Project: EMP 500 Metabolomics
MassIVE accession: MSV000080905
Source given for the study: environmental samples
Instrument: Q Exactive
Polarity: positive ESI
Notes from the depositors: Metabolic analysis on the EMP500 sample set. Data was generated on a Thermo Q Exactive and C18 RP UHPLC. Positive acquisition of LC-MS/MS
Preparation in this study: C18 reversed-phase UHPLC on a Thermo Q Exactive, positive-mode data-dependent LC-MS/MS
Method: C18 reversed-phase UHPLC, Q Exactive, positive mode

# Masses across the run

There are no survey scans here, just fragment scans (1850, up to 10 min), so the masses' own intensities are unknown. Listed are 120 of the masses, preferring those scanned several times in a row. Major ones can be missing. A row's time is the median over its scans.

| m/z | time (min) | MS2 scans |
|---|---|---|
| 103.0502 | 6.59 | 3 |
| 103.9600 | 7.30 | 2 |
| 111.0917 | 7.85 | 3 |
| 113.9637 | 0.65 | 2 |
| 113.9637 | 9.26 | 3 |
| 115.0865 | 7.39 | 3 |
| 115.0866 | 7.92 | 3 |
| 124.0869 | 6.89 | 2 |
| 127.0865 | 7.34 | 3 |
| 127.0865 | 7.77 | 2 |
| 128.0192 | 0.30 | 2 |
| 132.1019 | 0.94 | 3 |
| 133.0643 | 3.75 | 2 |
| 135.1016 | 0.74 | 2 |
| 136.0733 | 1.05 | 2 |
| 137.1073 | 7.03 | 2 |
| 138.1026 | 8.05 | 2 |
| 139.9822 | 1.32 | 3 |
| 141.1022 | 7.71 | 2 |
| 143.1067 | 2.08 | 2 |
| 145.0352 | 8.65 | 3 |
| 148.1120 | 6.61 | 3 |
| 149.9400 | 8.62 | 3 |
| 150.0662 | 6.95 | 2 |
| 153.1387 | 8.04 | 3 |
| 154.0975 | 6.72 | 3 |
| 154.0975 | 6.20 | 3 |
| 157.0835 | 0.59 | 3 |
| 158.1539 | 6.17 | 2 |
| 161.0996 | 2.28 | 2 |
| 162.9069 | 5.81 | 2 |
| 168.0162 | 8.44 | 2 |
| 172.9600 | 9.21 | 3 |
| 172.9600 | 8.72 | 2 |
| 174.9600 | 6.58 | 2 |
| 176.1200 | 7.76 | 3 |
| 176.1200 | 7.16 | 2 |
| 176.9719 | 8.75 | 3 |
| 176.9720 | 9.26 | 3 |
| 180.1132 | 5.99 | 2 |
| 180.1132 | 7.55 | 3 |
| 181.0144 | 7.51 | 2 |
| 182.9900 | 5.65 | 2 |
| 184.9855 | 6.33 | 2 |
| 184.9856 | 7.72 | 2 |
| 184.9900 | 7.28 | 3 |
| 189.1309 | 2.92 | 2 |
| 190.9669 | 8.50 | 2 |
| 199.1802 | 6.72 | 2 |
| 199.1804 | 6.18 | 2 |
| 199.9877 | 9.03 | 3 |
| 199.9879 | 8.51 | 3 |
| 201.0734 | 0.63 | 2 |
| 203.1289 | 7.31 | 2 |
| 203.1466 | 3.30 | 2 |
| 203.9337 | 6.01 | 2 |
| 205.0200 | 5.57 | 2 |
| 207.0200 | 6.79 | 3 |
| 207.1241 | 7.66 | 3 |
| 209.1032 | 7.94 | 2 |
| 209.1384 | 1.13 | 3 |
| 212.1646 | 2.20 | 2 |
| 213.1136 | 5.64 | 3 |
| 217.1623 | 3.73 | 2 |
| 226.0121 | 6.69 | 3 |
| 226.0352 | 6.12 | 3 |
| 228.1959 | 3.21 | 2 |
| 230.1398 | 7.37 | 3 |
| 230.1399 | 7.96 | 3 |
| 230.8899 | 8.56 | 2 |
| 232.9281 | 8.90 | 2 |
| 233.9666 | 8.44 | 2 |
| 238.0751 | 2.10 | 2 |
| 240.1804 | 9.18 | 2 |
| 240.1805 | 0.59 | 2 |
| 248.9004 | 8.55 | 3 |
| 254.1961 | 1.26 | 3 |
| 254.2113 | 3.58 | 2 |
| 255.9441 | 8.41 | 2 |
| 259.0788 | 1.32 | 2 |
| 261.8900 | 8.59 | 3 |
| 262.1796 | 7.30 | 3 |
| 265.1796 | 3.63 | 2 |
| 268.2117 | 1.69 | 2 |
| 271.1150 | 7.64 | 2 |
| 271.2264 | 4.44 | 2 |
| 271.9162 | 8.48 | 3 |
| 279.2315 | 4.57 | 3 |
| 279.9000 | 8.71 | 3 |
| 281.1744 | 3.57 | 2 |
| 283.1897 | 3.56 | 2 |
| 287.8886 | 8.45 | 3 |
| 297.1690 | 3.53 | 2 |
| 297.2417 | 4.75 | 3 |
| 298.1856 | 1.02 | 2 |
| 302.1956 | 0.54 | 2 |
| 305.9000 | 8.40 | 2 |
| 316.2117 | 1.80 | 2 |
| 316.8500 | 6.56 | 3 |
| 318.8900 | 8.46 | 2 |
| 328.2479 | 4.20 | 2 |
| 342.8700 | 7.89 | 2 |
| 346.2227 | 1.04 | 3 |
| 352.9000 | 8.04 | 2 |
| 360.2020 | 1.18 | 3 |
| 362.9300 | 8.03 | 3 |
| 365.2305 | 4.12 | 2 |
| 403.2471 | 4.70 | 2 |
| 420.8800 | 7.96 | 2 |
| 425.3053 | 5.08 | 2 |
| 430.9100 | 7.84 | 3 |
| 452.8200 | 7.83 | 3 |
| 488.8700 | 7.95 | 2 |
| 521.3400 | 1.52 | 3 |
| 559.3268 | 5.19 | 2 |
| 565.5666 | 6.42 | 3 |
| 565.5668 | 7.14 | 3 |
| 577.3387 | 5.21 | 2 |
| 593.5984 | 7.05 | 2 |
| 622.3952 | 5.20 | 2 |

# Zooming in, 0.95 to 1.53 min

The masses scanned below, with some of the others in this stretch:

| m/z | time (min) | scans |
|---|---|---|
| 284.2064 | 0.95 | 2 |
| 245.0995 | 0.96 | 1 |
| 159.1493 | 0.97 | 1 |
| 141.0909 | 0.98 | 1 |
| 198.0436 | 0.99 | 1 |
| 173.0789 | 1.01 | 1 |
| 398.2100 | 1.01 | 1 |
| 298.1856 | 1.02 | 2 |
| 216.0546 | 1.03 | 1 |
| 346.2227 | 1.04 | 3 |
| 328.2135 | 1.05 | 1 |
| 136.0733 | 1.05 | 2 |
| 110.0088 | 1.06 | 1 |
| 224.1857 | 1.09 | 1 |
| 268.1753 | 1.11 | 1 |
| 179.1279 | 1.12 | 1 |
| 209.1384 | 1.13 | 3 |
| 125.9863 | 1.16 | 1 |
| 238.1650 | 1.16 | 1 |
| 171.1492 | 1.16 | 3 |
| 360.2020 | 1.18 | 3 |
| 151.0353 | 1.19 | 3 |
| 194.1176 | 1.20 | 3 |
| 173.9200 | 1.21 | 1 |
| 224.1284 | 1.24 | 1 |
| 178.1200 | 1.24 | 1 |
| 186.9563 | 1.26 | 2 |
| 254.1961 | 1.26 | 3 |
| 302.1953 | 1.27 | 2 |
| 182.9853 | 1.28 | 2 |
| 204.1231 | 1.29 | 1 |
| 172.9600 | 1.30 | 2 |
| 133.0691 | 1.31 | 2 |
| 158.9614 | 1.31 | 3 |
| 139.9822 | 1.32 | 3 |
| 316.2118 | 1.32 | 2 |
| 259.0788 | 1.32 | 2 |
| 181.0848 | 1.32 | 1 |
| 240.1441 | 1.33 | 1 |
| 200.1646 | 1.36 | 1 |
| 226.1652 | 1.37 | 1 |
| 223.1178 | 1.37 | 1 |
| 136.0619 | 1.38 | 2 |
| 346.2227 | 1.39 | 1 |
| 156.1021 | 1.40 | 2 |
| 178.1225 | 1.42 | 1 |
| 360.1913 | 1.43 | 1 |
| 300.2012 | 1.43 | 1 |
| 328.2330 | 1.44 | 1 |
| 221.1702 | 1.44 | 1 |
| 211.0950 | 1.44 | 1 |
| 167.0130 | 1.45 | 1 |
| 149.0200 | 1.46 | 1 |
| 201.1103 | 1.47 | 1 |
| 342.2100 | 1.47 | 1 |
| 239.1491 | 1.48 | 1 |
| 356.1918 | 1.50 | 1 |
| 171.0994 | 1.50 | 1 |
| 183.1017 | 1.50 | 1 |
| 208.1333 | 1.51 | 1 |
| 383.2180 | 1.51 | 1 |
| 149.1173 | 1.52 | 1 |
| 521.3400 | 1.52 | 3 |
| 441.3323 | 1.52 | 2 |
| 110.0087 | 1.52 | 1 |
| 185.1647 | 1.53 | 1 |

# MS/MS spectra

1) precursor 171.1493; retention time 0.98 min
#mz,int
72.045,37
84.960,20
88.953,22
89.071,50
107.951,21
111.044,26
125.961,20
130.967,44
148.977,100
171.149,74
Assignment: Tentative composition C9H19N2O+. Some main peaks are unassigned, so the spectrum may be mixed.

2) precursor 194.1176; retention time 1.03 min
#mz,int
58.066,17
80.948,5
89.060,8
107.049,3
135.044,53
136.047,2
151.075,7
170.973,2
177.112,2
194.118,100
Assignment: Likely formula C11H16NO2 ([M]+, ion C11H16NO2+). (p = 0.85).
Annotated peaks:
- 58.066 C3H8N+
- 107.049 C7H7O+
- 135.044 C8H7O2+
- 151.075 C9H11O2+
- 194.118 C11H16NO2+ precursor
Structure candidates for C11H16NO2 [M]+, most likely first:
- (4-carboxyphenyl)methyl-trimethylazanium, C[N+](C)(C)Cc1ccc(C(=O)O)cc1: 0.57
- (3-carboxyphenyl)methyl-trimethylazanium, C[N+](C)(C)Cc1cccc(C(=O)O)c1: 0.06
- none of these: 0.37

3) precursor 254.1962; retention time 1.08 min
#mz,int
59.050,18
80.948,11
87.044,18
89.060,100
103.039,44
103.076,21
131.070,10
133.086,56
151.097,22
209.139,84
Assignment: Tentative composition C11H28NO5+. (p = 0.74). Class: Organooxygen compounds. This scan alone may not settle the call.
Annotated peaks:
- 59.050 C3H7O+
- 87.044 C4H7O2+
- 89.060 C4H9O2+
- 103.039 C4H7O3+
- 103.076 C5H11O2+
- 131.070 C6H11O3+
- 133.086 C6H13O3+
- 151.097 C6H15O4+
- 209.139 C9H21O5+

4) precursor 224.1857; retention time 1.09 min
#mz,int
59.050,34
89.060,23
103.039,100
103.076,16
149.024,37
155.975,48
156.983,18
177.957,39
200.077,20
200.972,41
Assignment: Tentative composition C10H26NO4+. This spectrum alone may not be enough to confirm it. Some main peaks are unassigned, so the spectrum may be mixed.

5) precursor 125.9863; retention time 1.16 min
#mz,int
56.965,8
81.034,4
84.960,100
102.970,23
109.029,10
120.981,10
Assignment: Reads as calcium adduct ion (CaC3H4NO2+). (p = 0.65)

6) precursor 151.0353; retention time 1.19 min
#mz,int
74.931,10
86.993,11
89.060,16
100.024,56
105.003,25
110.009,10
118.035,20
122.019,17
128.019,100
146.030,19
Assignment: Reads as magnesium adduct ion (MgC5H7N2O2+). This scan alone may not settle the call. (p = 0.77)

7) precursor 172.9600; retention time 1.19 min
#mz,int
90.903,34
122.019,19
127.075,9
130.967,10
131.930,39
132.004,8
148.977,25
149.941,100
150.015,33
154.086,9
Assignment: Likely inorganic or metal-containing ion. (p = 0.80)

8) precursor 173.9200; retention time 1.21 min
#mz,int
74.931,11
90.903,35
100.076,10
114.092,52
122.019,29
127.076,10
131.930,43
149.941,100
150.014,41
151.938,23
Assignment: Likely inorganic or metal-containing ion. (p = 0.80)

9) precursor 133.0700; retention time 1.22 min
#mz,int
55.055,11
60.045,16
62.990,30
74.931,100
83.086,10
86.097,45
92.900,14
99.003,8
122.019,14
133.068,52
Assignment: Fragments with one fitting formula: 83.086 C6H11+, 55.055 C4H7+. No confident formula. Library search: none.

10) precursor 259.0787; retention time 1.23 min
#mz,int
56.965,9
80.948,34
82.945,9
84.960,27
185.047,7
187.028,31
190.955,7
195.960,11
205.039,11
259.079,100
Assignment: Tentative composition C9H16NaO7+. This ion alone may not settle the call.

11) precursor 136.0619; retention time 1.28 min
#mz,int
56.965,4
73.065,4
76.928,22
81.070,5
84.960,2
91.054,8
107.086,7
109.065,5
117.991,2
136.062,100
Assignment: Tentative composition C5H6N5+. This scan alone may not settle the call.

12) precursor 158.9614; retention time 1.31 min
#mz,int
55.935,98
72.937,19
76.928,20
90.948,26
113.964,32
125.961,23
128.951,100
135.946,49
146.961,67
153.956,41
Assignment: Likely salt cluster ion. (p = 0.80)

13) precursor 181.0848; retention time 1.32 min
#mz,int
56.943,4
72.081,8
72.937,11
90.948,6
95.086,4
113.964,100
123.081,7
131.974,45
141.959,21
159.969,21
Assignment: Likely inorganic or metal-containing ion. (p = 0.80)

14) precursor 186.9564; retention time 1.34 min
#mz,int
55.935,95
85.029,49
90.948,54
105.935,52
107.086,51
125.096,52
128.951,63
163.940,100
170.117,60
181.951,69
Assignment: Likely inorganic or metal-containing ion. (p = 0.80)

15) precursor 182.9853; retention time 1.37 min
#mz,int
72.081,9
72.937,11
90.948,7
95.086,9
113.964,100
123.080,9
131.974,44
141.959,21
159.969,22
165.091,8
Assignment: Reads as iron adduct ion (FeC5H7N2O2+). This scan alone may not settle the call. (p = 0.92)

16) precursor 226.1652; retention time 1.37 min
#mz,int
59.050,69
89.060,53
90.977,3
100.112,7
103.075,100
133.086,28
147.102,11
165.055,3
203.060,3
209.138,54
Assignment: Tentatively COCCOCCOCCOCCO (C9H20O5, [M+NH4]+). (p = 0.68). Class: Organooxygen compounds.
Annotated peaks:
- 59.050 C3H7O+
- 89.060 C4H9O2+
- 103.075 C5H11O2+
- 133.086 C6H13O3+
- 147.102 C7H15O3+
- 209.138 C9H21O5+
Structure candidates for C9H20O5 [M+NH4]+, most likely first:
- COCCOCCOCCOCCO: 0.68
- none of these: 0.32

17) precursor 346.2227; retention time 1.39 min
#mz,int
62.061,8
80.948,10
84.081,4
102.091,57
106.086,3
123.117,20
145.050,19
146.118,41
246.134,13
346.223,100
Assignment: Tentative composition C17H32NO6+. (p = 0.58).
Annotated peaks:
- 62.061 C2H8NO+
- 84.081 C5H10N+
- 102.091 C5H12NO+
- 106.086 C4H12NO2+
- 123.117 C9H15+
- 145.050 C6H9O4+
- 146.118 C7H16NO2+
- 246.134 C11H20NO5+
- 346.223 C17H32NO6+ precursor

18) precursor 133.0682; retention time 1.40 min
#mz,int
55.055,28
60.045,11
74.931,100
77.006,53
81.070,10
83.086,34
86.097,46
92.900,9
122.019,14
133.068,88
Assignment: Neutral losses: C4H8 to 77.006. Fragments with one fitting formula: 83.086 C6H11+, 55.055 C4H7+. No confident formula. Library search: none.

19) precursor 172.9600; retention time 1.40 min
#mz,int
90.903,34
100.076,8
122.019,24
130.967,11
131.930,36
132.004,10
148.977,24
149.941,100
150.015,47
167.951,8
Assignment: Likely inorganic or metal-containing ion. (p = 0.80)

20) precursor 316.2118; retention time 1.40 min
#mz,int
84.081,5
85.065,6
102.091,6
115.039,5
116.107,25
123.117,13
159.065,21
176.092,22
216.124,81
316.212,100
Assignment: Tentatively COC(=O)CCC(=O)OCCN1C(C)(C)CC(O)CC1(C)C (C16H29NO5, [M+H]+). (p = 0.64).
Annotated peaks:
- 84.081 C5H10N+
- 85.065 C5H9O+
- 102.091 C5H12NO+
- 115.039 C5H7O3+
- 116.107 C6H14NO+
- 123.117 C9H15+
- 159.065 C7H11O4+
- 176.092 C7H14NO4+
- 216.124 C10H18NO4+
- 316.212 C16H30NO5+ precursor
Structure candidates for C16H29NO5 [M+H]+, most likely first:
- COC(=O)CCC(=O)OCCN1C(C)(C)CC(O)CC1(C)C: 0.64
- C=C(CC(=O)OC)OOCCN1C(C)(C)CC(O)CC1(C)C: 0.06
- COC(=O)CCC(=O)OCCN1C(C)(C)CCC(O)C1(C)C: 0.03
- none of these: 0.27

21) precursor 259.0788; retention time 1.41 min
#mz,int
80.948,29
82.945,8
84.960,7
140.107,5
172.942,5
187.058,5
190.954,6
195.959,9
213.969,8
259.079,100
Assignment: Tentative composition C9H16NaO7+. This ion alone may not settle the call.

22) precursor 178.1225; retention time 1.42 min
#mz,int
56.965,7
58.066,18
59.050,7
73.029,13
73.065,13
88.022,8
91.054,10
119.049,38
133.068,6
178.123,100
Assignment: Tentative composition C11H16NO+. (p = 0.78).
Annotated peaks:
- 58.066 C3H8N+
- 59.050 C3H7O+
- 73.065 C4H9O+
- 91.054 C7H7+
- 119.049 C8H7O+
- 178.123 C11H16NO+ precursor
Structure candidates for C11H16NO [M]+, most likely first:
- trimethyl(phenacyl)azanium, C[N+](C)(C)CC(=O)c1ccccc1: 0.25
- (2-formylphenyl)methyl-trimethylazanium, C[N+](C)(C)Cc1ccccc1C=O: 0.20
- (3-formylphenyl)methyl-trimethylazanium, C[N+](C)(C)Cc1cccc(C=O)c1: 0.05
- (4-formylphenyl)methyl-trimethylazanium, C[N+](C)(C)Cc1ccc(C=O)cc1: 0.05
- none of these: 0.45

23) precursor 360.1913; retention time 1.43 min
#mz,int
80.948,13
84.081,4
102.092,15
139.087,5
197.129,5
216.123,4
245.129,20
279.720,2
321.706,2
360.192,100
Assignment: Tentative composition C19H26N3O4+. This ion alone may not settle the call. (p = 0.89).
Annotated peaks:
- 84.081 C5H10N+
- 102.092 C5H12NO+
- 139.087 C7H11N2O+
- 197.129 C10H17N2O2+
- 216.123 C10H18NO4+
- 245.129 C14H17N2O2+
- 360.192 C19H26N3O4+ precursor

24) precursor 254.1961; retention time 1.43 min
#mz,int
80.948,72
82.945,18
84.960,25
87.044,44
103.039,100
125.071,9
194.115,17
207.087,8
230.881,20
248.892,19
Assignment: Tentative composition C11H28NO5+. (p = 0.55).
Annotated peaks:
- 87.044 C4H7O2+
- 103.039 C4H7O3+

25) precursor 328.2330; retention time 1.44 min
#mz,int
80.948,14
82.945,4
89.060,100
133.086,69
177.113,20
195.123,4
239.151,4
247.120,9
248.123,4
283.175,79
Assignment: Tentatively CCOCCOCCOCCOCCOCCOCCO (C14H30O7, [M+NH4]+). (p = 0.62).
Annotated peaks:
- 89.060 C4H9O2+
- 133.086 C6H13O3+
- 177.113 C8H17O4+
- 195.123 C8H19O5+
- 283.175 C12H27O7+
Structure candidates for C14H30O7 [M+NH4]+, most likely first:
- CCOCCOCCOCCOCCOCCOCCO: 0.62
- none of these: 0.38

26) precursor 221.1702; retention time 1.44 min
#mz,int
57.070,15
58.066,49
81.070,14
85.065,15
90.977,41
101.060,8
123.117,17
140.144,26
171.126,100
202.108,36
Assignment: Fragments with one fitting formula: 58.066 C3H8N+, 57.070 C4H9+. No confident formula. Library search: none.

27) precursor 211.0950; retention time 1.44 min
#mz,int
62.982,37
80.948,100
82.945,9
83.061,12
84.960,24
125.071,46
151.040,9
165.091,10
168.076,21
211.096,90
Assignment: Ion formula C11H15O4+; adduct and structure open. This scan alone may not settle the call. Some main peaks are unassigned, so the spectrum may be mixed.

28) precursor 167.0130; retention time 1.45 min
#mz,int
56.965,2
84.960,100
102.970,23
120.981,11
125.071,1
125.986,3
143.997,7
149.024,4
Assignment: Likely inorganic or metal-containing ion. (p = 0.80)

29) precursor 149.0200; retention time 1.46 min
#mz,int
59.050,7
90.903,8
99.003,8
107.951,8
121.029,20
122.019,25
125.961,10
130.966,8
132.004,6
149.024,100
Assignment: Likely inorganic or metal-containing ion. (p = 0.80)

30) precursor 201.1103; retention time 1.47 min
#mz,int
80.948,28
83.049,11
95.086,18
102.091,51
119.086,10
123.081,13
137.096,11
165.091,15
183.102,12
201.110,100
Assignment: Tentative composition C8H18NaO4+. May be an in-source fragment.

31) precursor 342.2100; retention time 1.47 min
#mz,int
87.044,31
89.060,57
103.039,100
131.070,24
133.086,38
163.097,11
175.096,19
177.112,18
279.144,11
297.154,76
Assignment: [M+NH4]+ of C14H28O8; a weak lead is CCOC(=O)COCCOCCOCCOCCOCCO or something close to it. (p = 0.51).
Annotated peaks:
- 87.044 C4H7O2+
- 89.060 C4H9O2+
- 103.039 C4H7O3+
- 131.070 C6H11O3+
- 133.086 C6H13O3+
- 163.097 C7H15O4+
- 175.096 C8H15O4+
- 177.112 C8H17O4+
- 279.144 C12H23O7+
- 297.154 C12H25O8+
Structure candidates for C14H28O8 [M+NH4]+, most likely first:
- CCOC(=O)COCCOCCOCCOCCOCCO: 0.42
- none of these: 0.58

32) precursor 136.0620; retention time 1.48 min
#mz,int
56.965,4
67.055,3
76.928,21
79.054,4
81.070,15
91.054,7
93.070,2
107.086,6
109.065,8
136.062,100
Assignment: Tentative composition C5H6N5+. This scan alone may not settle the call.

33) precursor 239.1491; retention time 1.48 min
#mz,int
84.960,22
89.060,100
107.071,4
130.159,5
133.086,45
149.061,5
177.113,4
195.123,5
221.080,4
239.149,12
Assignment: [M+H]+ of C10H22O6; probably pentaethylene glycol, OCCOCCOCCOCCOCCO or a near isomer. (p = 0.81). Class: Organooxygen compounds.
Annotated peaks:
- 89.060 C4H9O2+
- 133.086 C6H13O3+
- 195.123 C8H19O5+
- 239.149 C10H23O6+ precursor
Structure candidates for C10H22O6 [M+H]+, most likely first:
- pentaethylene glycol, OCCOCCOCCOCCOCCO: 0.43
- none of these: 0.57

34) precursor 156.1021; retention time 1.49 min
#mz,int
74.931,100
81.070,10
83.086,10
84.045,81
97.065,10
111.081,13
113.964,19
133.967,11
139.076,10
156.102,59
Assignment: Likely formula C8H13NO2 ([M+H]+, ion C8H14NO2+).

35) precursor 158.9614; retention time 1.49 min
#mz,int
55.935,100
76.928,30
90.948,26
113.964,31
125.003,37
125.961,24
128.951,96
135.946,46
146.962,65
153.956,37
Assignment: Likely salt cluster ion. (p = 0.80)

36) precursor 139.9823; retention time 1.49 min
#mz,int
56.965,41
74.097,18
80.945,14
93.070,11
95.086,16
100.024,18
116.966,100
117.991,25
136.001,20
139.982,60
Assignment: No confident formula. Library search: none.

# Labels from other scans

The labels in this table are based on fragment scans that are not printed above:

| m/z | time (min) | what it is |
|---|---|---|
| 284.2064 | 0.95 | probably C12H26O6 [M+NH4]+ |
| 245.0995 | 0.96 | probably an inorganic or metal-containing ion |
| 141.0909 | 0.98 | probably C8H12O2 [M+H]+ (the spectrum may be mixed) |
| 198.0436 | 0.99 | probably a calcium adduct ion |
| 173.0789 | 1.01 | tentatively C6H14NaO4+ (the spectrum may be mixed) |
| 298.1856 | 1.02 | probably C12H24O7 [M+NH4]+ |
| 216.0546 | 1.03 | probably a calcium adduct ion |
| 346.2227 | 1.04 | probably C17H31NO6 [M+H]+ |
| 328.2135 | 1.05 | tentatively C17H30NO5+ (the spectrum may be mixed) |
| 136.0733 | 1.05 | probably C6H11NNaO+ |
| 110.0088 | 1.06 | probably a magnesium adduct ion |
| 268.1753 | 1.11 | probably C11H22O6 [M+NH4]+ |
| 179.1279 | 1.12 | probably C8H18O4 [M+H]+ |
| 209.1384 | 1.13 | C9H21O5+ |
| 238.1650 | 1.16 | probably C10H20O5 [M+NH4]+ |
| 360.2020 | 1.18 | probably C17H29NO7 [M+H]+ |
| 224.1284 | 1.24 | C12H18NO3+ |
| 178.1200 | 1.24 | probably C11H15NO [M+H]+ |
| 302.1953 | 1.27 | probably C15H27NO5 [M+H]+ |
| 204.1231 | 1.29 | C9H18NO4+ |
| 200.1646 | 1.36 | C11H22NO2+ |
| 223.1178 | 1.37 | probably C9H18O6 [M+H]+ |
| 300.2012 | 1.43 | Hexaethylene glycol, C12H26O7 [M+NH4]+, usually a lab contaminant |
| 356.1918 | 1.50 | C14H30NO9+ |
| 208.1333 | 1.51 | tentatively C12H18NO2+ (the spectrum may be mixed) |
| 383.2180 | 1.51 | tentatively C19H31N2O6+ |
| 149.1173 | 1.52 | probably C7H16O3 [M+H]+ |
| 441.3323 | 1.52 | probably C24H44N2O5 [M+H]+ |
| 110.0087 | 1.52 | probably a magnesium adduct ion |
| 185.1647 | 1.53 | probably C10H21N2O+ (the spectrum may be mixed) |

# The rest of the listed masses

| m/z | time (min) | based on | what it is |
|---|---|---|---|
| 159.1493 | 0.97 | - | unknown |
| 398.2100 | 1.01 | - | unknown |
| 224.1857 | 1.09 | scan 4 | tentatively C10H26NO4+ (the spectrum may be mixed) |
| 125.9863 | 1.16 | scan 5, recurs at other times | probably a calcium adduct ion (perhaps background, or a peak's tail) |
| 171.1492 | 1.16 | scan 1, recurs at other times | tentatively C9H19N2O+ (the spectrum may be mixed) (perhaps background, or a peak's tail) |
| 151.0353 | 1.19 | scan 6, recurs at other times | probably a magnesium adduct ion (perhaps background, or a peak's tail) |
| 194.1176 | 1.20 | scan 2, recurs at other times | probably C11H16NO2 [M]+ (perhaps background, or a peak's tail) |
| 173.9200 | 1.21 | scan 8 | probably an inorganic or metal-containing ion |
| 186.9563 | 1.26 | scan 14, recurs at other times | probably an inorganic or metal-containing ion (perhaps background, or a peak's tail) |
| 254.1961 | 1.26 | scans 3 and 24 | tentatively C11H28NO5+ |
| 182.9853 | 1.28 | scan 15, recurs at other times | probably an iron adduct ion (perhaps background, or a peak's tail) |
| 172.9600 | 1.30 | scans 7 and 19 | probably an inorganic or metal-containing ion |
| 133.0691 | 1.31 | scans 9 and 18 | unknown |
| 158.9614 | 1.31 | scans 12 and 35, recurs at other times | probably a salt cluster ion (perhaps background, or a peak's tail) |
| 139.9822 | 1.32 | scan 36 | unknown |
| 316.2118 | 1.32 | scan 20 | tentatively COC(=O)CCC(=O)OCCN1C(C)(C)CC(O)CC1(C)C, C16H29NO5 [M+H]+, usually a lab contaminant |
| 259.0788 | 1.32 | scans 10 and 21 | tentatively C9H16NaO7+ |
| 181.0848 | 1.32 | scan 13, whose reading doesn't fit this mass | unknown |
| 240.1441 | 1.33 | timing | probably [M+NH4]+ of the molecule that gives 223.1178 (C9H18O6) |
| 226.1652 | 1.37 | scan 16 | tentatively COCCOCCOCCOCCO, C9H20O5 [M+NH4]+, usually a lab contaminant |
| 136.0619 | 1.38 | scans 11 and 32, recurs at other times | tentatively C5H6N5+ (perhaps background, or a peak's tail) |
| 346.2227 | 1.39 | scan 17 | tentatively C17H32NO6+ |
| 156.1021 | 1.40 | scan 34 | probably C8H13NO2 [M+H]+ |
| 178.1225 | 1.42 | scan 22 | tentatively C11H16NO+ |
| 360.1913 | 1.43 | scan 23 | tentatively C19H26N3O4+ |
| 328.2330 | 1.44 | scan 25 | tentatively CCOCCOCCOCCOCCOCCOCCO, C14H30O7 [M+NH4]+, usually a lab contaminant |
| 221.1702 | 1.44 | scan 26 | unknown |
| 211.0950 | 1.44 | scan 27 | probably C11H15O4+ (the spectrum may be mixed) |
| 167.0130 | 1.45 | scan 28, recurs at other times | probably an inorganic or metal-containing ion (perhaps background, or a peak's tail) |
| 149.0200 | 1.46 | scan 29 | probably an inorganic or metal-containing ion |
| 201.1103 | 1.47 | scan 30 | tentatively C8H18NaO4+ |
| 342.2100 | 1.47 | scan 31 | tentatively CCOC(=O)COCCOCCOCCOCCOCCO or an isomer, C14H28O8 [M+NH4]+, usually a lab contaminant |
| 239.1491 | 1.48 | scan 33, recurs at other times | likely pentaethylene glycol or an isomer, C10H22O6 [M+H]+, usually a lab contaminant (perhaps background, or a peak's tail) |
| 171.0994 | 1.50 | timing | probably [M+Na]+ of the molecule that gives 149.1173 (C7H16O3) |
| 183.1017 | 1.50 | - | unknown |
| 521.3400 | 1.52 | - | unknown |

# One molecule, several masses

- At 1.37 min, 2 masses probably come from one molecule, C9H18O6: 223.1178 [M+H]+ and 240.1441 [M+NH4]+.
- At 1.52 min, 2 masses probably come from one molecule, C7H16O3: 149.1173 [M+H]+ and 171.0994 [M+Na]+.